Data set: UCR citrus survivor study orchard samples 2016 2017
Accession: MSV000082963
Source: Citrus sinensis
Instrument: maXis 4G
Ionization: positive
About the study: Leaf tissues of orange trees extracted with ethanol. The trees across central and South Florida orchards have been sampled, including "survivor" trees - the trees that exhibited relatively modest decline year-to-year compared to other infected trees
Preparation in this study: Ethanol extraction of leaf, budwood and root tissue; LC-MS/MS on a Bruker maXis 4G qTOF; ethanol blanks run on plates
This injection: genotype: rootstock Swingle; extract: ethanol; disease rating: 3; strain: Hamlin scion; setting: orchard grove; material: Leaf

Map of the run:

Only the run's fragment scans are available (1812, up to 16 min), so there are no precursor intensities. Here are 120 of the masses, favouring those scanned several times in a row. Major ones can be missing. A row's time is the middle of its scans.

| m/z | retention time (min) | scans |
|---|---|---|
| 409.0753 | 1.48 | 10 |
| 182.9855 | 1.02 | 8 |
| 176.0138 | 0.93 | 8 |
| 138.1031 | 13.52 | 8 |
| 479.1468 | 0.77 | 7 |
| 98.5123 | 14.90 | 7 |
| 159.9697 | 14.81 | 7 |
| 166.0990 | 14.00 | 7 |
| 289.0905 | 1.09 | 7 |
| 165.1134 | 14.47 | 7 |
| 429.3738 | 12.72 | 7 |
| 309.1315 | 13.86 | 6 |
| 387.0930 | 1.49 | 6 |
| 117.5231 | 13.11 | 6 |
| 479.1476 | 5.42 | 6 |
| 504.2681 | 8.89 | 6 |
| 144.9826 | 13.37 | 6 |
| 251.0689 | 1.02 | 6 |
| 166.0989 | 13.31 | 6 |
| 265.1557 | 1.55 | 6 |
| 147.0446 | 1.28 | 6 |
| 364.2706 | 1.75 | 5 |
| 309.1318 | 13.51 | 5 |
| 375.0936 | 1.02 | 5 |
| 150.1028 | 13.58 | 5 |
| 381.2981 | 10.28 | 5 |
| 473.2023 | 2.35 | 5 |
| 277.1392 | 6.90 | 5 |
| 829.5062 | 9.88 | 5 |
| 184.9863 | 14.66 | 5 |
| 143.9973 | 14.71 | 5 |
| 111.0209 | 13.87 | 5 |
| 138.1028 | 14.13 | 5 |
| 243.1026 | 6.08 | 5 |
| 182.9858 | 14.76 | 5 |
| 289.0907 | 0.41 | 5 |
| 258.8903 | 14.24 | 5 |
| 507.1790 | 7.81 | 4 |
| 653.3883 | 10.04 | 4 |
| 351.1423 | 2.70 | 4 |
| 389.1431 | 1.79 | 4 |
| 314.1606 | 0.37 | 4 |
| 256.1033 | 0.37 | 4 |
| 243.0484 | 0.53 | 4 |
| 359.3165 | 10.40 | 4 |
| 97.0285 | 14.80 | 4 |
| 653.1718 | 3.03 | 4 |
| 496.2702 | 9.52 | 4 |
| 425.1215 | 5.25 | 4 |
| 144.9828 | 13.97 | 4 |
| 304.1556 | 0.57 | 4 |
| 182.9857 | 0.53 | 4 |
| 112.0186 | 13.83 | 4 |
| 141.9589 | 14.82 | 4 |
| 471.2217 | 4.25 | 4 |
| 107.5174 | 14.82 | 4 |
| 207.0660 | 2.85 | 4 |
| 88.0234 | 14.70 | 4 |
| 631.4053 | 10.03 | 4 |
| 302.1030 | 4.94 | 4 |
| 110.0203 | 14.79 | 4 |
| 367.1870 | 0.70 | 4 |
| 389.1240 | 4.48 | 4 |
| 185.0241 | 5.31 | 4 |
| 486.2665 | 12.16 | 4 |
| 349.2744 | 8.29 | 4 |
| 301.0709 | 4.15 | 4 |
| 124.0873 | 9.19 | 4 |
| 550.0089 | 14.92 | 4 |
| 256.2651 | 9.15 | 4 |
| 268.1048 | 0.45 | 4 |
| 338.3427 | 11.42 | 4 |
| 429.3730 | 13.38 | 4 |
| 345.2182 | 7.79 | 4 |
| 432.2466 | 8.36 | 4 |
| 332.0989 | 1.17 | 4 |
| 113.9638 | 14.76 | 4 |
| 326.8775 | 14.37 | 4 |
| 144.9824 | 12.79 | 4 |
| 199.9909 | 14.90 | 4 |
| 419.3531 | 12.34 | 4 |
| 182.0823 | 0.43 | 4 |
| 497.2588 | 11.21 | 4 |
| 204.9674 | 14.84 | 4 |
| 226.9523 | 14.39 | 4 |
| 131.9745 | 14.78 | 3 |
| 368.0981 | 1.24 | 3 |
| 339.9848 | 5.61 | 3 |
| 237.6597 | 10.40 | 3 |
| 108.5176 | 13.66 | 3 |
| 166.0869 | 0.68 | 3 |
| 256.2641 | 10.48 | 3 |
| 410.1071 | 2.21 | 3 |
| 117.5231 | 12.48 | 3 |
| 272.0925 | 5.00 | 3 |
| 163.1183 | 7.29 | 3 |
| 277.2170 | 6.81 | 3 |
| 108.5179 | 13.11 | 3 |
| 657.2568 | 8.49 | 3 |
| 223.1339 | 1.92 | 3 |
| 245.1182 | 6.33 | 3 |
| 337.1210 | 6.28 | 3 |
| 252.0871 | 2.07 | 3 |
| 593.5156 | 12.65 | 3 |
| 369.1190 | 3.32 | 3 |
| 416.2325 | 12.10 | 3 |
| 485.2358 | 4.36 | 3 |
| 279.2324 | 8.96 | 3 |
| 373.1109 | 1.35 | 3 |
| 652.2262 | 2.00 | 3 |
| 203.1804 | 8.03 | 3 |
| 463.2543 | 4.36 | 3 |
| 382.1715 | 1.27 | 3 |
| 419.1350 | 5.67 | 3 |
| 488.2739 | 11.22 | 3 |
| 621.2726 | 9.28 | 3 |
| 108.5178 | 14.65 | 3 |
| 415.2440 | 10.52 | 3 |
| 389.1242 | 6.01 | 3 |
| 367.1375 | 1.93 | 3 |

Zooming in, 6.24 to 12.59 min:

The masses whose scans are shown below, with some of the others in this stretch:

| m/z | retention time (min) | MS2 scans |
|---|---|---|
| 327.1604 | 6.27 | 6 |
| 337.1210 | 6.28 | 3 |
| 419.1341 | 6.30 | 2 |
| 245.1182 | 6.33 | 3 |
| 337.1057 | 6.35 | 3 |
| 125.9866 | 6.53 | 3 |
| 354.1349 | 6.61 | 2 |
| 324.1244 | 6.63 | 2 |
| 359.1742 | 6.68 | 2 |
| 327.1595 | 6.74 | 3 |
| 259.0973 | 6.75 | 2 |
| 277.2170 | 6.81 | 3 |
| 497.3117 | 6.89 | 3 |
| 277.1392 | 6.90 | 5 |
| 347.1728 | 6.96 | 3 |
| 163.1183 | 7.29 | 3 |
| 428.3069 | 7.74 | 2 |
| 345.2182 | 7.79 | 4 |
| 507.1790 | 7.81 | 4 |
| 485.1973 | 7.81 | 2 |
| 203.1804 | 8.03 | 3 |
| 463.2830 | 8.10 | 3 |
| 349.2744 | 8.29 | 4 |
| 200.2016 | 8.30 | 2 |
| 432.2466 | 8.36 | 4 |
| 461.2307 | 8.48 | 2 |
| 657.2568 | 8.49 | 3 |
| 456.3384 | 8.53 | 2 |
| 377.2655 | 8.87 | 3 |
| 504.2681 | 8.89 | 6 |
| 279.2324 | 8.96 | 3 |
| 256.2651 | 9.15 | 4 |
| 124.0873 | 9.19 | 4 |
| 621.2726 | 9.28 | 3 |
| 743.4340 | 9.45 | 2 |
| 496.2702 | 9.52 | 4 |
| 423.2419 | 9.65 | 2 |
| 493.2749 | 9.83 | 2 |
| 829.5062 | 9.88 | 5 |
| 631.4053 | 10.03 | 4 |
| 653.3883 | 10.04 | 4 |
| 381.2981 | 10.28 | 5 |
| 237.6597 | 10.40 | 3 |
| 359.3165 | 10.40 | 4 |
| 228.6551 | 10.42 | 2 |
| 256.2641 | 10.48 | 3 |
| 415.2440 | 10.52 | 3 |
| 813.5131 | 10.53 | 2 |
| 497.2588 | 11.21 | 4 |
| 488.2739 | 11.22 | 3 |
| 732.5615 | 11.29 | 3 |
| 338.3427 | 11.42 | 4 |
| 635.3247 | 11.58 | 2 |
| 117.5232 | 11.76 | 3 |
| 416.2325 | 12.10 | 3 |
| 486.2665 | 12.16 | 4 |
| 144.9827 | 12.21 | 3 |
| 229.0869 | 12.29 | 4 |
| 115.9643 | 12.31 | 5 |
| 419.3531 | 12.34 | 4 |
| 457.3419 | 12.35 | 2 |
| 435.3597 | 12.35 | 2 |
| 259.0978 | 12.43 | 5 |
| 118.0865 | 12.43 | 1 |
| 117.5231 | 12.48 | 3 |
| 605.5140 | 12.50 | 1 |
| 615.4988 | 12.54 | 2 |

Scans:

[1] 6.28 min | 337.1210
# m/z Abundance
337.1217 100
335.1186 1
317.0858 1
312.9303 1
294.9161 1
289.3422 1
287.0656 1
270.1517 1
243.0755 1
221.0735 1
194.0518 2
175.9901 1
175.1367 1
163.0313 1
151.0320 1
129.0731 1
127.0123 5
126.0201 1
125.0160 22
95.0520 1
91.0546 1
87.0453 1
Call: [M+H]+ of C19H17ClN4; best candidate, uncertain: Fenbuconazole, N#CC(CCc1ccc(Cl)cc1)(Cn1cncn1)c1ccccc1. This scan alone may not settle the call.
Candidates for C19H17ClN4 [M+H]+, with the chance of each: Fenbuconazole, N#CC(CCc1ccc(Cl)cc1)(Cn1cncn1)c1ccccc1, p=0.50 | other, p=0.50
Peaks: m/z 125.0160 C7H6Cl+ | m/z 91.0546 C7H7+

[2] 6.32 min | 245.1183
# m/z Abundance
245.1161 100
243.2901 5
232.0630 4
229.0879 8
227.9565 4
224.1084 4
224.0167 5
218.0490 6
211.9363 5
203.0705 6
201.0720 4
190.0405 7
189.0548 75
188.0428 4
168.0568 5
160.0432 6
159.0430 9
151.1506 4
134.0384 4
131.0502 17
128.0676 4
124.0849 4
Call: [M+H]+ of C15H16O3; best candidate, uncertain: Osthole, COc1ccc2ccc(=O)oc2c1CC=C(C)C. Class: Coumarins and derivatives.
Candidates, with the chance of each: Osthole, COc1ccc2ccc(=O)oc2c1CC=C(C)C as [M+H]+, p=0.57 | 7-methoxy-8-pent-2-enylchromen-2-one, CCC=CCc1c(OC)ccc2ccc(=O)oc12 as [M+H]+, p=0.05 | Osthol, COc1ccc2ccc(=O)oc2c1CCC(C)(C)O as [M+H-H2O]+, p=0.03 | other, p=0.35
Peaks: m/z 245.1161 C15H17O3+ precursor | m/z 203.0705 C12H11O3+ (loss of C3H6) | m/z 189.0548 C11H9O3+ (loss of C4H8) | m/z 159.0430 C10H7O2+ (loss of C5H10O) | m/z 131.0502 C9H7O+

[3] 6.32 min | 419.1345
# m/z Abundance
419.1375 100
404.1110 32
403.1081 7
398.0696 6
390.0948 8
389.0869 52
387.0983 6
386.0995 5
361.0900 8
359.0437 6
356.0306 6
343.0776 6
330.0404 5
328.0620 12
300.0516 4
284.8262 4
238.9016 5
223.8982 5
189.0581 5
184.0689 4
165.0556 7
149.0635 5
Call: Tentative formulas, best first: C20H21F2N4O2S+, score 0.90. The first would be C20H20F2N4O2S as [M+H]+. Assuming C20H21F2N4O2S+: assigned ions: 389.0869 C18H15F2N4O2S+, 361.0900 C17H15F2N4OS+, 330.0404 C17H10F2NO2S+, 328.0620 C18H12F2NOS+. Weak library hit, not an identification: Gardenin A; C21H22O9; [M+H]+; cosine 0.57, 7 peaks.

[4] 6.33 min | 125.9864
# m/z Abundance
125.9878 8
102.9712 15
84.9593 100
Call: Likely calcium adduct ion: CaC3H4NO2+. This scan alone may not settle the call.

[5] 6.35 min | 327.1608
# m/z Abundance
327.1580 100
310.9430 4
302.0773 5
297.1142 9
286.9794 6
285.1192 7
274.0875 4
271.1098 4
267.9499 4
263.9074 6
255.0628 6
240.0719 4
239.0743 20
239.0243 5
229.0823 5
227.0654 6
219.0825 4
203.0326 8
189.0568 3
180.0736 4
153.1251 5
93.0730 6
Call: The ion is C20H23O4+. This scan alone may not settle the call.

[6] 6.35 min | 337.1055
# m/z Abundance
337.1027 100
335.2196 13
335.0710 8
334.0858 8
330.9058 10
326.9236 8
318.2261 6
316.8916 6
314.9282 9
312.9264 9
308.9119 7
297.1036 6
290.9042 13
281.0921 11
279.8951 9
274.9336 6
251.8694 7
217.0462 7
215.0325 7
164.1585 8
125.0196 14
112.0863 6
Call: The ion is C18H18NaO5+. This ion alone may not settle the call.

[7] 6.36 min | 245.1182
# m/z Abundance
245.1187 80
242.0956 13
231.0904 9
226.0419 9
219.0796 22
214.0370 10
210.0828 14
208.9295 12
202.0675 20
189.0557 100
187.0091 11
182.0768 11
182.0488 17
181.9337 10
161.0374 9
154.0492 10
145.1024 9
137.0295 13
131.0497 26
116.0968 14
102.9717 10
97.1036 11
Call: [M+H]+ of C15H16O3; best candidate, uncertain: Osthole, COc1ccc2ccc(=O)oc2c1CC=C(C)C.

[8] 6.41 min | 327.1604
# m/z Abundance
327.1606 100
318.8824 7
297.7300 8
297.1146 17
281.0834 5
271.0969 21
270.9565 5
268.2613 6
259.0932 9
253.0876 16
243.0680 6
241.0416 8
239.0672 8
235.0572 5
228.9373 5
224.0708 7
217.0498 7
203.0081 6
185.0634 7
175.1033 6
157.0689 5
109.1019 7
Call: Ion formula probably C20H23O4+. This scan alone may not settle the call.

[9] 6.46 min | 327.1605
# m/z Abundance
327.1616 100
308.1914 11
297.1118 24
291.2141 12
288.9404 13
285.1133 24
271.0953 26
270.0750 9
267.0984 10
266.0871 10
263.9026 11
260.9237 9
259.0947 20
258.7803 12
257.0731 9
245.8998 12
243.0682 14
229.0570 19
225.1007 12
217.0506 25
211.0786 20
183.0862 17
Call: Ion formula probably C20H23O4+.

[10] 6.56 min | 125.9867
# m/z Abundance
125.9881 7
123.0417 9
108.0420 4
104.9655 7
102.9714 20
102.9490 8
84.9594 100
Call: Likely calcium adduct ion: CaC3H4NO2+.

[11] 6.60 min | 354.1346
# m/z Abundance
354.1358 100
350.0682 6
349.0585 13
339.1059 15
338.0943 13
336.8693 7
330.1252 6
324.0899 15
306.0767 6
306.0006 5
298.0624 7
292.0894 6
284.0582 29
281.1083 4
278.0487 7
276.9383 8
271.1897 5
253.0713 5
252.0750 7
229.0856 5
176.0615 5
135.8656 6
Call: Ion formula probably C20H20NO5+. This scan alone may not settle the call.

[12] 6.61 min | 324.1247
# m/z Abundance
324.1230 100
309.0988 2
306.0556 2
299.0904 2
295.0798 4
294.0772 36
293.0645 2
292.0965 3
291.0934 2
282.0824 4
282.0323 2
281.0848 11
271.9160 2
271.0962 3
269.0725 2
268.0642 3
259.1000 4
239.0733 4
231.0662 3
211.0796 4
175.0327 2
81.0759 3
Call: The ion is C19H18NO4+. This scan alone may not settle the call.
Peaks: m/z 324.1230 C19H18NO4+ precursor | m/z 294.0772 C17H12NO4+ (loss of C2H6) | m/z 292.0965 C18H14NO3+ (loss of CH4O) | m/z 271.0962 C16H15O4+ (loss of C3H3N) | m/z 231.0662 C13H11O4+ (loss of C6H7N)

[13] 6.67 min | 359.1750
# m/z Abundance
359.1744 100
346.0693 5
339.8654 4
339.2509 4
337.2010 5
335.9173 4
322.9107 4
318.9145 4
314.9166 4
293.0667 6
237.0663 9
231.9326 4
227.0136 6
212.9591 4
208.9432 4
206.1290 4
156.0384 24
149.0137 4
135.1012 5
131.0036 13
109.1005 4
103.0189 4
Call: By mass alone: 135.1012 C6H15O3+.

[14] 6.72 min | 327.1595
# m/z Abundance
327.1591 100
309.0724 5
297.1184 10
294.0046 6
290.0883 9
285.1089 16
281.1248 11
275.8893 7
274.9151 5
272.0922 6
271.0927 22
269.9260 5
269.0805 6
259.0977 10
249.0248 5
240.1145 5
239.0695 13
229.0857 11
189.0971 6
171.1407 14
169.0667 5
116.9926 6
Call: Ion C20H23O4+, likely [M+H]+ of C20H22O4; structure open.

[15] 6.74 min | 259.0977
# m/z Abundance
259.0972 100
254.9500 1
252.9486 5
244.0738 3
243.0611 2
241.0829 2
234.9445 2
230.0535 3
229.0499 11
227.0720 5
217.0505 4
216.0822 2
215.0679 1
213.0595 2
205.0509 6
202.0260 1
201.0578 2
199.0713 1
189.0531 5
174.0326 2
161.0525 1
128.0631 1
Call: The ion is C15H15O4+.

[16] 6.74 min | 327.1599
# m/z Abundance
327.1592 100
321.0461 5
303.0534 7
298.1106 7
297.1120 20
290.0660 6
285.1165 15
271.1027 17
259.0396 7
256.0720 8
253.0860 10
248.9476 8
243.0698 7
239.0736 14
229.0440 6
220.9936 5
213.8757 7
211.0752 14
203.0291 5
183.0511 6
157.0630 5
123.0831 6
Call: Ion C20H23O4+, likely [M+H]+ of C20H22O4; structure open.

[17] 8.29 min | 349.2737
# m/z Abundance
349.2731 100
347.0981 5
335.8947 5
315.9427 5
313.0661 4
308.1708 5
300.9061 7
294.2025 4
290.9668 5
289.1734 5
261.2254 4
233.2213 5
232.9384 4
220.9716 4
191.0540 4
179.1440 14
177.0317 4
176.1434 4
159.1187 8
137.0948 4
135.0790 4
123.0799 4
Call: Ion formula probably C22H37O3+.

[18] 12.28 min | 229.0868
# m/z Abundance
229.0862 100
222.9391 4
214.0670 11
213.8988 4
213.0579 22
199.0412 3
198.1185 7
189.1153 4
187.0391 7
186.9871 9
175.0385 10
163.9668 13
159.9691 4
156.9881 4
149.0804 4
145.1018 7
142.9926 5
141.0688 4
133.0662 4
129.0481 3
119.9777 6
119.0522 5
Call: The ion is C14H13O3+. This scan alone may not settle the call.

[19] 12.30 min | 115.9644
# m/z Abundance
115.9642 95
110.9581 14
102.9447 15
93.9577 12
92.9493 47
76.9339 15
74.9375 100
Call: Likely inorganic or metal-containing ion.

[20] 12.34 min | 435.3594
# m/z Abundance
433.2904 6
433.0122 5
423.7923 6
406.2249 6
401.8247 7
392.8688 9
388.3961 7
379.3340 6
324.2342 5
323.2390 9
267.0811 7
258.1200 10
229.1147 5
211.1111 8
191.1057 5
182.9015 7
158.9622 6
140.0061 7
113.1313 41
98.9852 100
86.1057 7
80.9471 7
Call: [M+H]+ of C24H51O4P; best candidate, uncertain: Tris(2-ethylhexyl)phosphate, CCCCC(CC)COP(=O)(OCC(CC)CCCC)OCC(CC)CCCC. Class: Organic phosphoric acids and derivatives.
Candidates for C24H51O4P [M+H]+, with the chance of each: Tris(2-ethylhexyl)phosphate, CCCCC(CC)COP(=O)(OCC(CC)CCCC)OCC(CC)CCCC, p=0.61 | other, p=0.39
Peaks: m/z 379.3340 C21H48O3P+ (loss of C3H4O) | m/z 113.1313 C8H17+ | m/z 98.9852 H4O4P+

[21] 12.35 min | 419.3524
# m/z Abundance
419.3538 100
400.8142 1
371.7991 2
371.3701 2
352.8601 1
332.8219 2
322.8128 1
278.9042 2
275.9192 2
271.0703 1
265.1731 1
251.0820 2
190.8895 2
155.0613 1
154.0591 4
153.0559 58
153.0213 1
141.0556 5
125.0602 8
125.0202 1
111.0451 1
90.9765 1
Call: Ion formula probably C27H47O3+. This scan alone may not settle the call.

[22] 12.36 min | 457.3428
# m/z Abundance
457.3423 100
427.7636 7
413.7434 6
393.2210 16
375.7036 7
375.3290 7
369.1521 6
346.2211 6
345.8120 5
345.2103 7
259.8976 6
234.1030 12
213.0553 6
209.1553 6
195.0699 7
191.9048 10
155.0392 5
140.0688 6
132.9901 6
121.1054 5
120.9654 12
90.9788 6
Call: Elutes with scan 20, and together they fit one molecule, C24H51O4P, as [M+H]+ there and [M+Na]+ here. So this ion is probably C24H51NaO4P+.

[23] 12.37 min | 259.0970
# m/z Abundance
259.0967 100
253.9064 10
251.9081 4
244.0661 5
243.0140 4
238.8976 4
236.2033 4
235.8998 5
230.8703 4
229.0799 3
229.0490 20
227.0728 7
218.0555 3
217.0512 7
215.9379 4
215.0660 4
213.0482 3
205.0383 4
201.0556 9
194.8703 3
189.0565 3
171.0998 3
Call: Ion formula probably C15H15O4+.

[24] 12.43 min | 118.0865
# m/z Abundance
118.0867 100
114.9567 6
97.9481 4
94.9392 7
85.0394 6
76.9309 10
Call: The ion is C5H12NO2+.

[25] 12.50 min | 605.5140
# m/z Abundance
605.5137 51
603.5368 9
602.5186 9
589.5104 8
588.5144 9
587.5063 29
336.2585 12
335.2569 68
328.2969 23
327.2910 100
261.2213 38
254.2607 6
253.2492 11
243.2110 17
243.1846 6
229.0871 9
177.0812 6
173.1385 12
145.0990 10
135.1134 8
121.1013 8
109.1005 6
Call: Ion C38H69O5+, likely [M+H]+ of C38H68O5; structure open. Class: Glycerolipids.
Peaks: m/z 605.5137 C38H69O5+ precursor | m/z 587.5063 C38H67O4+ (loss of H2O) | m/z 335.2569 C21H35O3+ | m/z 327.2910 C20H39O3+ | m/z 261.2213 C18H29O+ | m/z 243.2110 C18H27+ | m/z 121.1013 C9H13+ | m/z 109.1005 C8H13+

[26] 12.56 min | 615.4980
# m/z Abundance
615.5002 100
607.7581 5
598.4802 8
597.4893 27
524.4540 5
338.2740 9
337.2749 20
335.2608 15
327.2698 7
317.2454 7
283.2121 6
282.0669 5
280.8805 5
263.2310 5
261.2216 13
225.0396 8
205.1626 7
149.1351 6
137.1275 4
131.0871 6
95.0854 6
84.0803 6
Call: Losses from the precursor: H2O to 597.4893. By mass alone: 95.0854 C7H11+, 84.0803 C5H10N+. Often a marker: 84.0803 (lysine or pipecolate immonium); isomers are possible.

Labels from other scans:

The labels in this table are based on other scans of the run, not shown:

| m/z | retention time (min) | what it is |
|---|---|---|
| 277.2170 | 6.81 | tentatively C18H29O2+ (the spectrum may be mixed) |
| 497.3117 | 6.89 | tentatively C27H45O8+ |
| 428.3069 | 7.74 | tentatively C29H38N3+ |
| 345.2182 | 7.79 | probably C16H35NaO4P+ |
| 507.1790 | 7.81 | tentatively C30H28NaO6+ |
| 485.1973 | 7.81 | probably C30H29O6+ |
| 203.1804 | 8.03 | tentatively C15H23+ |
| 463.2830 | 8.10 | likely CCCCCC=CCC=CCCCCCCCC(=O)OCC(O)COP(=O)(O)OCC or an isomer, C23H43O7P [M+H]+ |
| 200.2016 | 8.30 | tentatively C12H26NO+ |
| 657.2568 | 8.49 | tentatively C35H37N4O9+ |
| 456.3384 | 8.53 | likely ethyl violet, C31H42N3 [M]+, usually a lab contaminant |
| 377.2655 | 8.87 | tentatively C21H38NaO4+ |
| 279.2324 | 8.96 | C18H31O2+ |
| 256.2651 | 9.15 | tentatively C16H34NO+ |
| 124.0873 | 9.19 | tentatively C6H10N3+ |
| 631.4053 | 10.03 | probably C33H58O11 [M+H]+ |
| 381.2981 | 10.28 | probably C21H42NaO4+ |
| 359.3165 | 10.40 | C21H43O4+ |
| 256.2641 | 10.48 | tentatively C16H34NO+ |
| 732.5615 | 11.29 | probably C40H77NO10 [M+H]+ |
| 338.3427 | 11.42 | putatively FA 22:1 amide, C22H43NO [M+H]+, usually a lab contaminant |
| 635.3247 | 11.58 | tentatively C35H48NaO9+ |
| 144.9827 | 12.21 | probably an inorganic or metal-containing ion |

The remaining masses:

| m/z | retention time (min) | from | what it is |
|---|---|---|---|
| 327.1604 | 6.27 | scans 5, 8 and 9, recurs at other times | probably C20H23O4+ (perhaps background, or a peak's tail) |
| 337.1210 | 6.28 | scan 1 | tentatively Fenbuconazole, C19H17ClN4 [M+H]+ |
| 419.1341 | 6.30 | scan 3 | unknown |
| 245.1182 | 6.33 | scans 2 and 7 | tentatively Osthole, C15H16O3 [M+H]+ |
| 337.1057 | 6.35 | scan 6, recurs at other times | probably C18H18NaO5+ (perhaps background, or a peak's tail) |
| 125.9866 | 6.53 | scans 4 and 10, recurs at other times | probably a calcium adduct ion (perhaps background, or a peak's tail) |
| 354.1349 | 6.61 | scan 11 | tentatively C20H20NO5+ |
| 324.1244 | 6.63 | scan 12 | probably C19H18NO4+ |
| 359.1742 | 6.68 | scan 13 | unknown |
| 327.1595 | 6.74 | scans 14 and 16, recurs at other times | probably C20H22O4 [M+H]+ (perhaps background, or a peak's tail) |
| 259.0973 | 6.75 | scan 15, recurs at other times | probably C15H15O4+ (perhaps background, or a peak's tail) |
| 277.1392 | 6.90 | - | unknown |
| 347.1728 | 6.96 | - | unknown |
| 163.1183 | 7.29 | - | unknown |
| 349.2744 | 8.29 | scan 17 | tentatively C22H37O3+ |
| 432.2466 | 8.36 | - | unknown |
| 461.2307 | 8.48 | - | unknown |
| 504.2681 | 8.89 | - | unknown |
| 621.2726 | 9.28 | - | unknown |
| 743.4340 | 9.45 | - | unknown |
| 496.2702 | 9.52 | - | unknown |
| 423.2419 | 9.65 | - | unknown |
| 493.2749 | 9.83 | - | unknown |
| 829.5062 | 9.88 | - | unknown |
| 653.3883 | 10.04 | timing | probably [M+Na]+ of the molecule that gives 631.4053 (C33H58O11) |
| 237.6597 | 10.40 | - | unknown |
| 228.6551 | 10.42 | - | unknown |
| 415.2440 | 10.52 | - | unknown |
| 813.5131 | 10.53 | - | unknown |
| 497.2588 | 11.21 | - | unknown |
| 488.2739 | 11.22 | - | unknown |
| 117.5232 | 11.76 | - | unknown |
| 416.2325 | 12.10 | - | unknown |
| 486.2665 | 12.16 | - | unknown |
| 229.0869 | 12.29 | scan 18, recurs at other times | probably C14H13O3+ (perhaps background, or a peak's tail) |
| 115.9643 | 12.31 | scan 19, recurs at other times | probably an inorganic or metal-containing ion (perhaps background, or a peak's tail) |
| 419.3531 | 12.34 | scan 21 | tentatively C27H47O3+ |
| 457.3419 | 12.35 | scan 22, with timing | probably [M+Na]+ of the molecule that gives 435.3597 (tentatively Tris(2-ethylhexyl)phosphate), usually a lab contaminant |
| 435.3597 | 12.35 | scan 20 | tentatively Tris(2-ethylhexyl)phosphate, C24H51O4P [M+H]+, usually a lab contaminant |
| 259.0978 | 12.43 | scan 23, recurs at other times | tentatively C15H15O4+ (perhaps background, or a peak's tail) |
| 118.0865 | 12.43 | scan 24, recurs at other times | probably C5H12NO2+ (perhaps background, or a peak's tail) |
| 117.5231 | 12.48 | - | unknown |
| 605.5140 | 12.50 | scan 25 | probably C38H68O5 [M+H]+ |
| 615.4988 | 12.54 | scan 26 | unknown |

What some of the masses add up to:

- At 10.03 min, 2 masses probably come from one molecule, C33H58O11: 631.4053 [M+H]+ and 653.3883 [M+Na]+.
- At 12.35 min, 2 masses probably come from one molecule, tentatively Tris(2-ethylhexyl)phosphate (C24H51O4P), usually a lab contaminant: 435.3597 [M+H]+ and 457.3419 [M+Na]+.